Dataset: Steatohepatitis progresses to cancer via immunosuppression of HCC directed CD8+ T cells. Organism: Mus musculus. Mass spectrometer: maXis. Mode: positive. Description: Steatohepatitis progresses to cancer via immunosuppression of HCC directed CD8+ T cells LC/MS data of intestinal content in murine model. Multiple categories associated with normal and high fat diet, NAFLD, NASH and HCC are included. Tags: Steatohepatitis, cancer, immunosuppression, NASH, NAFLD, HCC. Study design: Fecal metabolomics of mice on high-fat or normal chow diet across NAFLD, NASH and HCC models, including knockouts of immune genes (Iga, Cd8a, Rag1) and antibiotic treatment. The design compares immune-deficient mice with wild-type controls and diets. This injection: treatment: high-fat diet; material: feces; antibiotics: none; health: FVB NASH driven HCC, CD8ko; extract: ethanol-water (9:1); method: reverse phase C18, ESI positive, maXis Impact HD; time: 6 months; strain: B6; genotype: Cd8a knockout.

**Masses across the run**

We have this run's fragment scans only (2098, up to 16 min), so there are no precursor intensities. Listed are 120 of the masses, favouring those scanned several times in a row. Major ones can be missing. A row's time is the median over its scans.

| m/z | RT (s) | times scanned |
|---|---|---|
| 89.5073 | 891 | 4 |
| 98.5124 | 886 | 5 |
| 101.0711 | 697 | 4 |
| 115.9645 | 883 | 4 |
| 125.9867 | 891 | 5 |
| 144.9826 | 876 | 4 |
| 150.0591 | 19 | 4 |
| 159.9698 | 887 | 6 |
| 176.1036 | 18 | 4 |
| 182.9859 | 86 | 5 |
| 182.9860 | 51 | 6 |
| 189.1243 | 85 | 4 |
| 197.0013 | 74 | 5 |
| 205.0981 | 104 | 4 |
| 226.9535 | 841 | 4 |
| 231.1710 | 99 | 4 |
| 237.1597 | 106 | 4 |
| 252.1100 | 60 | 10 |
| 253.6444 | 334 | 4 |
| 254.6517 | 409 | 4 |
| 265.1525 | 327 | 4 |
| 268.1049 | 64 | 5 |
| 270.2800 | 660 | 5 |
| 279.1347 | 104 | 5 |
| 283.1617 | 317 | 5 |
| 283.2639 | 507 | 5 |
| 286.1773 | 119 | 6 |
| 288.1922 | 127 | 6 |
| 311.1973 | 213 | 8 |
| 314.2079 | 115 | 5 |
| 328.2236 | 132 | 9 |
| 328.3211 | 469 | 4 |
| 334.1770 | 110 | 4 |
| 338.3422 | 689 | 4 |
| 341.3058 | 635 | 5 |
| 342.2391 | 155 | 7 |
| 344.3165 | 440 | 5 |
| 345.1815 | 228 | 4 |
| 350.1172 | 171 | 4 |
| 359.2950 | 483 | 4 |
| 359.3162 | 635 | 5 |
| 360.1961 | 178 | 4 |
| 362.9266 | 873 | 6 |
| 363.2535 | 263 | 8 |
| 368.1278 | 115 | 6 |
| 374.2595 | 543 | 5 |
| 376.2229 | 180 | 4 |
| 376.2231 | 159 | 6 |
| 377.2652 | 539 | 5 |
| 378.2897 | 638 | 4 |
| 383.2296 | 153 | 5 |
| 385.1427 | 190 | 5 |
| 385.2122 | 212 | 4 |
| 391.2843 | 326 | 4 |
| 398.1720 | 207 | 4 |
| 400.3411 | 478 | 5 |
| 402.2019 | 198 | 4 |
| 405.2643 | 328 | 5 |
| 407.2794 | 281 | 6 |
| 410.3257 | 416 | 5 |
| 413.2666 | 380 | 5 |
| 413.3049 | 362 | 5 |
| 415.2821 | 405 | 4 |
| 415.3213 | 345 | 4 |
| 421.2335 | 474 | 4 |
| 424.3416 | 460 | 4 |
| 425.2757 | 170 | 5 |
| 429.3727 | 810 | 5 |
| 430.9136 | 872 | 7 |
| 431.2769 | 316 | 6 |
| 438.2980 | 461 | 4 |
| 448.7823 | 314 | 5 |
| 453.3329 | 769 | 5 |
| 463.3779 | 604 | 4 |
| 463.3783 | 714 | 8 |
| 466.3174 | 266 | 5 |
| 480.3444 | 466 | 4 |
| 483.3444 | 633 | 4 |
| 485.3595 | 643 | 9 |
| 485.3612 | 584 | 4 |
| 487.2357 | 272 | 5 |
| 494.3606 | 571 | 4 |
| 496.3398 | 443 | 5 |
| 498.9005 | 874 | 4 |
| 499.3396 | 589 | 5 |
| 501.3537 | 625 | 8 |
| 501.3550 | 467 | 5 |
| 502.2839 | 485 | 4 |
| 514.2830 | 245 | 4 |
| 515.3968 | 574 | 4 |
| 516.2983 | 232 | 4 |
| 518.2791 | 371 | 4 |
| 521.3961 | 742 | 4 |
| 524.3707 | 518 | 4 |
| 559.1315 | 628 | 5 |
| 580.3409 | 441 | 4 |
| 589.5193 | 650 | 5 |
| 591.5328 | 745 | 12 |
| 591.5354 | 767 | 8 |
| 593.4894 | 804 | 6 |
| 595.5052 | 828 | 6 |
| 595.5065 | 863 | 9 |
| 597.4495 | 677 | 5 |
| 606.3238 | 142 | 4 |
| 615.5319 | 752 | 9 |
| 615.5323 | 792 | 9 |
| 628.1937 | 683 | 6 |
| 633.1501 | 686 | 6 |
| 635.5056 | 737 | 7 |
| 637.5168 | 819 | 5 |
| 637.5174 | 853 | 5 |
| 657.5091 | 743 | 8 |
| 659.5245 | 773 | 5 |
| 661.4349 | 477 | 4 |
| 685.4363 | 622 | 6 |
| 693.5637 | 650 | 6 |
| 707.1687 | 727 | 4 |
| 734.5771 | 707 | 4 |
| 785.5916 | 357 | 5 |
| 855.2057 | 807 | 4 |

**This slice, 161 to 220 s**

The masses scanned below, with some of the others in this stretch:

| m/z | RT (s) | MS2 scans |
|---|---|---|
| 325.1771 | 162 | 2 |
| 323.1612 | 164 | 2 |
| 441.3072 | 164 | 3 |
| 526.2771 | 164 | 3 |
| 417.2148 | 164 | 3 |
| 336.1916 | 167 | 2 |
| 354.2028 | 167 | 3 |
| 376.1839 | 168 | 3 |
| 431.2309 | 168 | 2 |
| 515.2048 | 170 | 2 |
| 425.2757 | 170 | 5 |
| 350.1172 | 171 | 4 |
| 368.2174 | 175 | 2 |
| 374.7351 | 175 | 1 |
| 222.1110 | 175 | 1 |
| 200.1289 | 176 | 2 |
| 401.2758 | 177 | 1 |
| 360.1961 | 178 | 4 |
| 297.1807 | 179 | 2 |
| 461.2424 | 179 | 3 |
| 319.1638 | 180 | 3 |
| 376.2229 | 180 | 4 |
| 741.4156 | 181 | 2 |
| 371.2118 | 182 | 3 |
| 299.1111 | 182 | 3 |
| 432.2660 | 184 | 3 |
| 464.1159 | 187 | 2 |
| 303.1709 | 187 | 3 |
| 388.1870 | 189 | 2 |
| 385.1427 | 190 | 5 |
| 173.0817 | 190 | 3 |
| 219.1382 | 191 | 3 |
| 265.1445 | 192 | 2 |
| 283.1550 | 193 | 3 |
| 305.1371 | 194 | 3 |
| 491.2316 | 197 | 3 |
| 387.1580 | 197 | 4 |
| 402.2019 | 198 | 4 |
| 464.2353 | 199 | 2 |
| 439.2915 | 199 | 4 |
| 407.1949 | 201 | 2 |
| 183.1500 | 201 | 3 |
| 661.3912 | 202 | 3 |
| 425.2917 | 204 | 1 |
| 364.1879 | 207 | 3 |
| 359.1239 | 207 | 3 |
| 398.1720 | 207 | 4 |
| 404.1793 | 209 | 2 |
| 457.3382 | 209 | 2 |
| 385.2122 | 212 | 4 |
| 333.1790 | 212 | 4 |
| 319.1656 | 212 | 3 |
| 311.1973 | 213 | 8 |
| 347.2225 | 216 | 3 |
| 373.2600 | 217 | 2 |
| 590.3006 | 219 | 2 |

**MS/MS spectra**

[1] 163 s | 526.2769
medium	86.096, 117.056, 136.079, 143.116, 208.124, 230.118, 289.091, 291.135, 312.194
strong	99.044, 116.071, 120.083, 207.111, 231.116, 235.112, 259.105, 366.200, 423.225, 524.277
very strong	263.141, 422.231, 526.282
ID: Low-mass fragments fit 116.071 C5H10NO2+, 86.096 C5H12N+. No confident formula. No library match.

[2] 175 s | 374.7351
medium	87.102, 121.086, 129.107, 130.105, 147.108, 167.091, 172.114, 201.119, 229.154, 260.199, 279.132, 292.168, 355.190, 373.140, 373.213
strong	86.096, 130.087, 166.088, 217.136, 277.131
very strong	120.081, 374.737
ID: Low-mass fragments fit 86.096 C5H12N+. No confident formula. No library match.

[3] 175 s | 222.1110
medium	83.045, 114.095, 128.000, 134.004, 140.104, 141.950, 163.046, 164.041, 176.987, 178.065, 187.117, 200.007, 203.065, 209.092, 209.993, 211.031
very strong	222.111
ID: The ion is C10H17NNaO3+. Another ion of the same compound would help confirm this.

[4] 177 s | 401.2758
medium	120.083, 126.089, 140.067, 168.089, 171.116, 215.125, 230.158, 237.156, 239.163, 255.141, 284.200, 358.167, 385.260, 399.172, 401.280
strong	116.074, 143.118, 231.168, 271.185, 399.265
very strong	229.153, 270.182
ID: Likely formula C19H36N4O5 ([M+H]+, ion C19H37N4O5+). This scan alone may not settle the call.
Peak formulas, by exact mass: 143.118 = C7H15N2O+; 171.116 = C13H15+; 229.153 = C11H21N2O3+; 231.168 = C11H23N2O3+; 237.156 = C8H21N4O4+; 239.163 = C14H23O3+; 401.280 = C19H37N4O5+ precursor

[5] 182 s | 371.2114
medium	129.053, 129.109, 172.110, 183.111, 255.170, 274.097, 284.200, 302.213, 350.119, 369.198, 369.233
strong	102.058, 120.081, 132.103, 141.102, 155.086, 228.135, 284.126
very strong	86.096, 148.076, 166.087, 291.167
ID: Low-mass fragments fit 132.103 C6H14NO2+, 86.096 C5H12N+. No confident formula. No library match.

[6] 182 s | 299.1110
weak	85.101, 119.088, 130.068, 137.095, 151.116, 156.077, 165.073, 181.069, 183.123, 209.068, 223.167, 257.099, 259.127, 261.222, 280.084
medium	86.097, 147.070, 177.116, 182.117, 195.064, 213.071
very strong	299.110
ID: Precursor loses C2H2O to 257.099. Low-mass fragments fit 86.097 C5H12N+, 85.101 C6H13+. No confident formula. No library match.

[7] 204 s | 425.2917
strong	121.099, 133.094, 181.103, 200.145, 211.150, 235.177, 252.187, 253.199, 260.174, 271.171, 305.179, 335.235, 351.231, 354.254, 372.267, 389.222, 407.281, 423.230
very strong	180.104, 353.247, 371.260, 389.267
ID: Tentative composition C24H41O6+.

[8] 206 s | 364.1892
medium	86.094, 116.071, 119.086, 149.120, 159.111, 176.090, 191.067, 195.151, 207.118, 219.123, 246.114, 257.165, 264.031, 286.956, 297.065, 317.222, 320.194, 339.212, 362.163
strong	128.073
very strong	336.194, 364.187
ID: Tentative composition C18H26N3O5+. This scan alone may not settle the call.
Peak formulas, by exact mass: 116.071 = C5H10NO2+; 119.086 = C9H11+; 176.090 = C7H14NO4+; 191.067 = C6H11N2O5+; 195.151 = C11H19N2O+; 207.118 = C16H15+; 219.123 = C10H19O5+; 246.114 = C14H16NO3+; 257.165 = C16H21N2O+; 320.194 = C17H26N3O3+; 336.194 = C17H26N3O4+; 364.187 = C18H26N3O5+ precursor

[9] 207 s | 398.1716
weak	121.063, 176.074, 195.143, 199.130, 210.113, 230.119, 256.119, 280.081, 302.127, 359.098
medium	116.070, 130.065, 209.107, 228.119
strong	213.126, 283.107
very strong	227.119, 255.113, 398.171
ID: Likely formula C21H23N3O5 ([M+H]+, ion C21H24N3O5+).
Candidates for C21H23N3O5 [M+H]+, with the chance of each: O=C(Cc1c[nH]c2ccccc12)C(=O)N1CCCC1C(=O)N1CCCC1C(=O)O (in silico) (21%); something else (79%)
Peak formulas, by exact mass: 116.070 = C5H10NO2+; 130.065 = C9H8N+; 209.107 = C14H13N2+; 227.119 = C14H15N2O+; 255.113 = C15H15N2O2+; 283.107 = C16H15N2O3+; 398.171 = C21H24N3O5+ precursor

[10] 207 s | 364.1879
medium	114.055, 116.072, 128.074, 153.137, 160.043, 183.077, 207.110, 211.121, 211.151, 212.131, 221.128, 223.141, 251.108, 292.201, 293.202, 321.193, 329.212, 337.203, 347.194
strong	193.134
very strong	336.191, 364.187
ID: Tentative composition C18H26N3O5+. This scan alone may not settle the call.
Peak formulas, by exact mass: 114.055 = C5H8NO2+; 116.072 = C5H10NO2+; 153.137 = C9H17N2+; 183.077 = C8H11N2O3+; 193.134 = C11H17N2O+; 211.121 = C14H15N2+; 221.128 = C12H17N2O2+; 251.108 = C17H15O2+; 292.201 = C16H26N3O2+; 336.191 = C17H26N3O4+; 364.187 = C18H26N3O5+ precursor

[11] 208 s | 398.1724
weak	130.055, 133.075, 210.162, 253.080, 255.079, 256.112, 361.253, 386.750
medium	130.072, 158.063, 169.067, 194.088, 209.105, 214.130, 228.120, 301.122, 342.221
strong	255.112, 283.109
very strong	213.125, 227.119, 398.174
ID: Likely formula C21H23N3O5 ([M+H]+, ion C21H24N3O5+).
Candidates for C21H23N3O5 [M+H]+, with the chance of each: O=C(Cc1c[nH]c2ccccc12)C(=O)N1CCCC1C(=O)N1CCCC1C(=O)O (in silico) (21%); something else (79%)
Peak formulas, by exact mass: 133.075 = C8H9N2+; 213.125 = C10H17N2O3+; 227.119 = C14H15N2O+; 253.080 = C11H13N2O5+; 255.079 = C19H11O+; 255.112 = C15H15N2O2+; 256.112 = C19H14N+; 283.109 = C16H15N2O3+; 398.174 = C21H24N3O5+ precursor

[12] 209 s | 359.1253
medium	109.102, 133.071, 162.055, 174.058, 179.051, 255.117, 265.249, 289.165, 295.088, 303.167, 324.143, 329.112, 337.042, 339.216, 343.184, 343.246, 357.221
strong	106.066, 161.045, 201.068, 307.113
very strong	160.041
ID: Low-mass fragments fit 109.102 C8H13+. No confident formula. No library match.

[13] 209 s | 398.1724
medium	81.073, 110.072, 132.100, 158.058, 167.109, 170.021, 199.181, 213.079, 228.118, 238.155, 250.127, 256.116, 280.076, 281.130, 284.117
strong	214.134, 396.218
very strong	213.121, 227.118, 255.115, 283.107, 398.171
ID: Likely formula C21H23N3O5 ([M+H]+, ion C21H24N3O5+). This scan alone may not settle the call.
Candidates for C21H23N3O5 [M+H]+, with the chance of each: O=C(Cc1c[nH]c2ccccc12)C(=O)N1CCCC1C(=O)N1CCCC1C(=O)O (in silico) (15%); something else (85%)
Peak formulas, by exact mass: 110.072 = C5H8N3+; 170.021 = C5H4N3O4+; 214.134 = C13H16N3+; 227.118 = C14H15N2O+; 281.130 = C17H17N2O2+; 283.107 = C16H15N2O3+; 284.117 = C19H14N3+; 398.171 = C21H24N3O5+ precursor

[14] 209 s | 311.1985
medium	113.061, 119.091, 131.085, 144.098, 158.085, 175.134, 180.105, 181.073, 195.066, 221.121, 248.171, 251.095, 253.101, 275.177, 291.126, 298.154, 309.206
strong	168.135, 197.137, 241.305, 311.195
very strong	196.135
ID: Likely formula C16H26N2O4 ([M+H]+, ion C16H27N2O4+). This scan alone may not settle the call.
Peak formulas, by exact mass: 113.061 = C6H9O2+; 131.085 = C10H11+; 175.134 = C9H19O3+; 195.066 = C10H11O4+; 196.135 = C11H18NO2+; 275.177 = C16H23N2O2+; 311.195 = C16H27N2O4+ precursor

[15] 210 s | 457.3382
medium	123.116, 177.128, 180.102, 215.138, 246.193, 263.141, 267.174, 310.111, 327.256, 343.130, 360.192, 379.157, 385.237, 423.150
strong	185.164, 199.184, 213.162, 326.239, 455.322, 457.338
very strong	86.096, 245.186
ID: Tentative composition C23H45N4O5+.
Peak formulas, by exact mass: 86.096 = C5H12N+; 123.116 = C9H15+; 177.128 = C12H17O+; 180.102 = C10H14NO2+; 185.164 = C10H21N2O+; 213.162 = C16H21+; 215.138 = C10H19N2O3+; 245.186 = C12H25N2O3+; 457.338 = C23H45N4O5+ precursor

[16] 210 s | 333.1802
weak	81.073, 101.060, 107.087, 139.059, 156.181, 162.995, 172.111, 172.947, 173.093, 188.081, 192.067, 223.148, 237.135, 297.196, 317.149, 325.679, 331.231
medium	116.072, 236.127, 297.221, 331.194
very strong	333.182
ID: Comes out with scan 14, and the two masses fit one molecule, C16H26N2O4, as [M+H]+ there and [M+Na]+ here. So this ion is probably C16H26N2NaO4+.
Peak formulas, by exact mass: 101.060 = C5H9O2+; 107.087 = C8H11+; 116.072 = C5H10NO2+; 192.067 = C10H10NO3+; 317.149 = C15H22N2NaO4+; 333.182 = C16H26N2NaO4+ precursor

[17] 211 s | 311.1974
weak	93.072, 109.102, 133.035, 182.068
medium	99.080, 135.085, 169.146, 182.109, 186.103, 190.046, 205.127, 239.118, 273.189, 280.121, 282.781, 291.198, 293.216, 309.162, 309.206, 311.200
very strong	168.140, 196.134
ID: Likely formula C16H26N2O4 ([M+H]+, ion C16H27N2O4+).
Candidates for C16H26N2O4 [M+H]+, with the chance of each: CC(C)(C)CC(=O)N1CCCC1C(=O)N1CCC(C(=O)O)C1 (13%); CCCCCC(=O)N1CCCC1C(=O)N1CCCC1C(=O)O (in silico) (6%); something else (81%)
Peak formulas, by exact mass: 99.080 = C6H11O+; 109.102 = C8H13+; 196.134 = C11H18NO2+; 311.200 = C16H27N2O4+ precursor

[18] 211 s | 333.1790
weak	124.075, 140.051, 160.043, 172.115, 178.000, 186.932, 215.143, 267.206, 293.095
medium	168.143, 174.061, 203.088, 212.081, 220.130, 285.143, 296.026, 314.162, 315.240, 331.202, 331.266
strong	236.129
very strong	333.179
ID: Elutes with scan 14, and together they fit one molecule, C16H26N2O4, as [M+H]+ there and [M+Na]+ here. So this ion is probably C16H26N2NaO4+.

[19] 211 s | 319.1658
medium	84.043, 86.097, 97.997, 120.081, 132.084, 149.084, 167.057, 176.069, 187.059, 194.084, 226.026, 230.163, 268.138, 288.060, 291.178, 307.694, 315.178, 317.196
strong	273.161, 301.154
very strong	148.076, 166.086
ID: Tentative composition C17H23N2O4+.
Candidates for C17H22N2O4 [M+H]+, with the chance of each: CCc1c(Cc2[nH]c(C(=O)O)c(C)c2CC)[nH]c(C(=O)O)c1C (14%); something else (86%)
Peak formulas, by exact mass: 84.043 = C4H6NO+; 86.097 = C5H12N+; 120.081 = C8H10N+; 148.076 = C9H10NO+; 166.086 = C9H12NO2+; 176.069 = C10H10NO2+; 273.161 = C16H21N2O2+; 301.154 = C17H21N2O3+

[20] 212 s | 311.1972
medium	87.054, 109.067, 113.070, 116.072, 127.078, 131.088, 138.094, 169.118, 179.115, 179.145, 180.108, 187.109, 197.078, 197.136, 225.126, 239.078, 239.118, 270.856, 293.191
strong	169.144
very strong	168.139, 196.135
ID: Tentative composition C16H27N2O4+.
Peak formulas, by exact mass: 87.054 = C3H7N2O+; 113.070 = C5H9N2O+; 116.072 = C5H10NO2+; 168.139 = C10H18NO+; 179.145 = C12H19O+; 187.109 = C8H15N2O3+; 196.135 = C11H18NO2+

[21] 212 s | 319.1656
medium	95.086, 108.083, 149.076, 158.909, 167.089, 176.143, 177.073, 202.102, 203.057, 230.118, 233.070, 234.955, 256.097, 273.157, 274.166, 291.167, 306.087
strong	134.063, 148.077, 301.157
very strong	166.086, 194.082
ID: Precursor loses H2O to 301.157. Low-mass fragments fit 95.086 C7H11+. No confident formula. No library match.

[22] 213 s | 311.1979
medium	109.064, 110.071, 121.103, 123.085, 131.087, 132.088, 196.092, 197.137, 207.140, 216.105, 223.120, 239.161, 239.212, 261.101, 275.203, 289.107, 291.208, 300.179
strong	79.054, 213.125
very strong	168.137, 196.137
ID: Tentative composition C16H27N2O4+. This scan alone may not settle the call. Some main peaks are unassigned, so the spectrum may be mixed.

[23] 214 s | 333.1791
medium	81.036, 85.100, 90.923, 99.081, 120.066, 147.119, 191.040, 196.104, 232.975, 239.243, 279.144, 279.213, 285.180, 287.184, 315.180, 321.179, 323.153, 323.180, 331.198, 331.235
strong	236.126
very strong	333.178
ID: Elutes with scan 14, and the two masses fit one molecule, C16H26N2O4, as [M+H]+ there and [M+Na]+ here. That would make the ion C16H26N2NaO4+.

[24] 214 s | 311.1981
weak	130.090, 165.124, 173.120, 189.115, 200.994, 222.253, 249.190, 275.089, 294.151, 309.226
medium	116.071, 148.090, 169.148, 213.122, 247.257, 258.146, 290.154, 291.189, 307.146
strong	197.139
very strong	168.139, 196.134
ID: Likely formula C16H26N2O4 ([M+H]+, ion C16H27N2O4+). Likely class: Carboxylic acids and derivatives.
Candidates for C16H26N2O4 [M+H]+, with the chance of each: CC(C)(C)CC(=O)N1CCCC1C(=O)N1CCC(C(=O)O)C1 (13%); CCCCCC(=O)N1CCCC1C(=O)N1CCCC1C(=O)O (in silico) (6%); something else (81%)
Peak formulas, by exact mass: 116.071 = C5H10NO2+; 168.139 = C10H18NO+; 196.134 = C11H18NO2+; 213.122 = C10H17N2O3+; 258.146 = C16H20NO2+

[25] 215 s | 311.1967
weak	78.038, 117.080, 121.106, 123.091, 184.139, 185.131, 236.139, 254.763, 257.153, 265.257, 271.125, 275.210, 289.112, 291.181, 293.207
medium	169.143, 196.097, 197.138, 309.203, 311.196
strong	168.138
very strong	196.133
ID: Likely formula C16H26N2O4 ([M+H]+, ion C16H27N2O4+). Likely class: Carboxylic acids and derivatives.
Candidates for C16H26N2O4 [M+H]+, with the chance of each: CC(C)(C)CC(=O)N1CCCC1C(=O)N1CCC(C(=O)O)C1 (13%); CCCCCC(=O)N1CCCC1C(=O)N1CCCC1C(=O)O (in silico) (6%); something else (81%)
Peak formulas, by exact mass: 123.091 = C7H11N2+; 168.138 = C10H18NO+; 185.131 = C14H17+; 196.097 = C10H14NO3+; 196.133 = C11H18NO2+; 311.196 = C16H27N2O4+ precursor

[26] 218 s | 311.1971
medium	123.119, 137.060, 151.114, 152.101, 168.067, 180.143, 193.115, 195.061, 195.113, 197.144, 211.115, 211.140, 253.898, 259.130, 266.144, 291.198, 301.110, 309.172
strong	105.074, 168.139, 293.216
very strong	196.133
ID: Tentative composition C16H27N2O4+. This scan alone may not settle the call. Some main peaks are unassigned, so the spectrum may be mixed.

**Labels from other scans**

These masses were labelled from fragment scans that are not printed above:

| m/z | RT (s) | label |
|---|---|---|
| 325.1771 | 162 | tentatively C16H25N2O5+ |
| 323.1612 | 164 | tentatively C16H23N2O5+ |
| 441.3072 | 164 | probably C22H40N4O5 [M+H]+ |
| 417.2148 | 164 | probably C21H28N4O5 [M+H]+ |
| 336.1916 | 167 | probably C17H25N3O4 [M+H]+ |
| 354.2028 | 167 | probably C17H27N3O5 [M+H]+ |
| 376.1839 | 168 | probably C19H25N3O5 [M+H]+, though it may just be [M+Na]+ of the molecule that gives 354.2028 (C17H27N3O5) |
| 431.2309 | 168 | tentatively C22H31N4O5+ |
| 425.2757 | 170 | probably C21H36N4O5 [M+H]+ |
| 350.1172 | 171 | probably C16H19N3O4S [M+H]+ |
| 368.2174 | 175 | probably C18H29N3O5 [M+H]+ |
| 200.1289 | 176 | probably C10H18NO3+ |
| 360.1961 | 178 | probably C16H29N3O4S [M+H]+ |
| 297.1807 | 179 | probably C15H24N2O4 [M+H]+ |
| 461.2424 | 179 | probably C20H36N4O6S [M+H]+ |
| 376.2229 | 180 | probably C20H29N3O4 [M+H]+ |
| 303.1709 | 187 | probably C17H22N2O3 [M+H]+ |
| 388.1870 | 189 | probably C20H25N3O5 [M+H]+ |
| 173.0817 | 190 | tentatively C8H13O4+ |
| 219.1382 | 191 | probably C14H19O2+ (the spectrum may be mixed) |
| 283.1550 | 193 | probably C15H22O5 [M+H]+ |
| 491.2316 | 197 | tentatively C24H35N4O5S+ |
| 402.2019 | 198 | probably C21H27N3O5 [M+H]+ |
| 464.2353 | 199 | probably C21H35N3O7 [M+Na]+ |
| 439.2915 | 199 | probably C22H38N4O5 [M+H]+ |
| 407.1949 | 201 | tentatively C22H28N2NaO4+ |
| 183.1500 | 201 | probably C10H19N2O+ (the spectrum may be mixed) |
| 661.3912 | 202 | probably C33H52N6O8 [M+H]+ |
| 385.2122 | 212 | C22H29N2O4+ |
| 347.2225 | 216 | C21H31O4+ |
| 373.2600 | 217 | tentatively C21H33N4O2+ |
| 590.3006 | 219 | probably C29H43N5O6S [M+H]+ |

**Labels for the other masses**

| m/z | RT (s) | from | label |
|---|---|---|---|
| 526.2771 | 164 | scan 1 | not assigned |
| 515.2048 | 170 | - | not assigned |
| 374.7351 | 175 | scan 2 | not assigned |
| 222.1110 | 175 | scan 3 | probably C10H17NNaO3+ |
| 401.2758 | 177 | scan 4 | probably C19H36N4O5 [M+H]+ |
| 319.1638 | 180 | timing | probably [M+Na]+ of the molecule that gives 297.1807 (C15H24N2O4) |
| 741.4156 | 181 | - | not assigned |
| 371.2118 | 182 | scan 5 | not assigned |
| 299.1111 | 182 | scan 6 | not assigned |
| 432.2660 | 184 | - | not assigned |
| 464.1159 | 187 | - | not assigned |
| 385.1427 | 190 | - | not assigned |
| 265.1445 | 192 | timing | probably [M+H-H2O]+ of the molecule that gives 283.1550 (C15H22O5) |
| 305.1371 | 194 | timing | probably [M+Na]+ of the molecule that gives 283.1550 (C15H22O5) |
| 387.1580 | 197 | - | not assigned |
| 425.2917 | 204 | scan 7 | tentatively C24H41O6+ |
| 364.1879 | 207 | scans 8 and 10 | tentatively C18H26N3O5+ |
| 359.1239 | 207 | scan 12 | not assigned |
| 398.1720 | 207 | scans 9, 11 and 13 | probably C21H23N3O5 [M+H]+ |
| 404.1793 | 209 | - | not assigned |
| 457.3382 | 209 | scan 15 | tentatively C23H45N4O5+ |
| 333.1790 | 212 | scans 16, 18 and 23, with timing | probably [M+Na]+ of the molecule that gives 311.1973 (C16H26N2O4) |
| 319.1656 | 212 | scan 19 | tentatively C17H23N2O4+ |
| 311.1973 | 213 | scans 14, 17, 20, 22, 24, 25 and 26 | probably C16H26N2O4 [M+H]+ |

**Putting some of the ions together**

- At 179 s, 2 masses probably come from one molecule, C15H24N2O4: 297.1807 [M+H]+ and 319.1638 [M+Na]+.
- At 193 s, 3 masses probably come from one molecule, C15H22O5: 283.1550 [M+H]+, 305.1371 [M+Na]+ and 265.1445 [M+H-H2O]+.
- At 213 s, 2 masses probably come from one molecule, C16H26N2O4: 311.1973 [M+H]+ and 333.1790 [M+Na]+.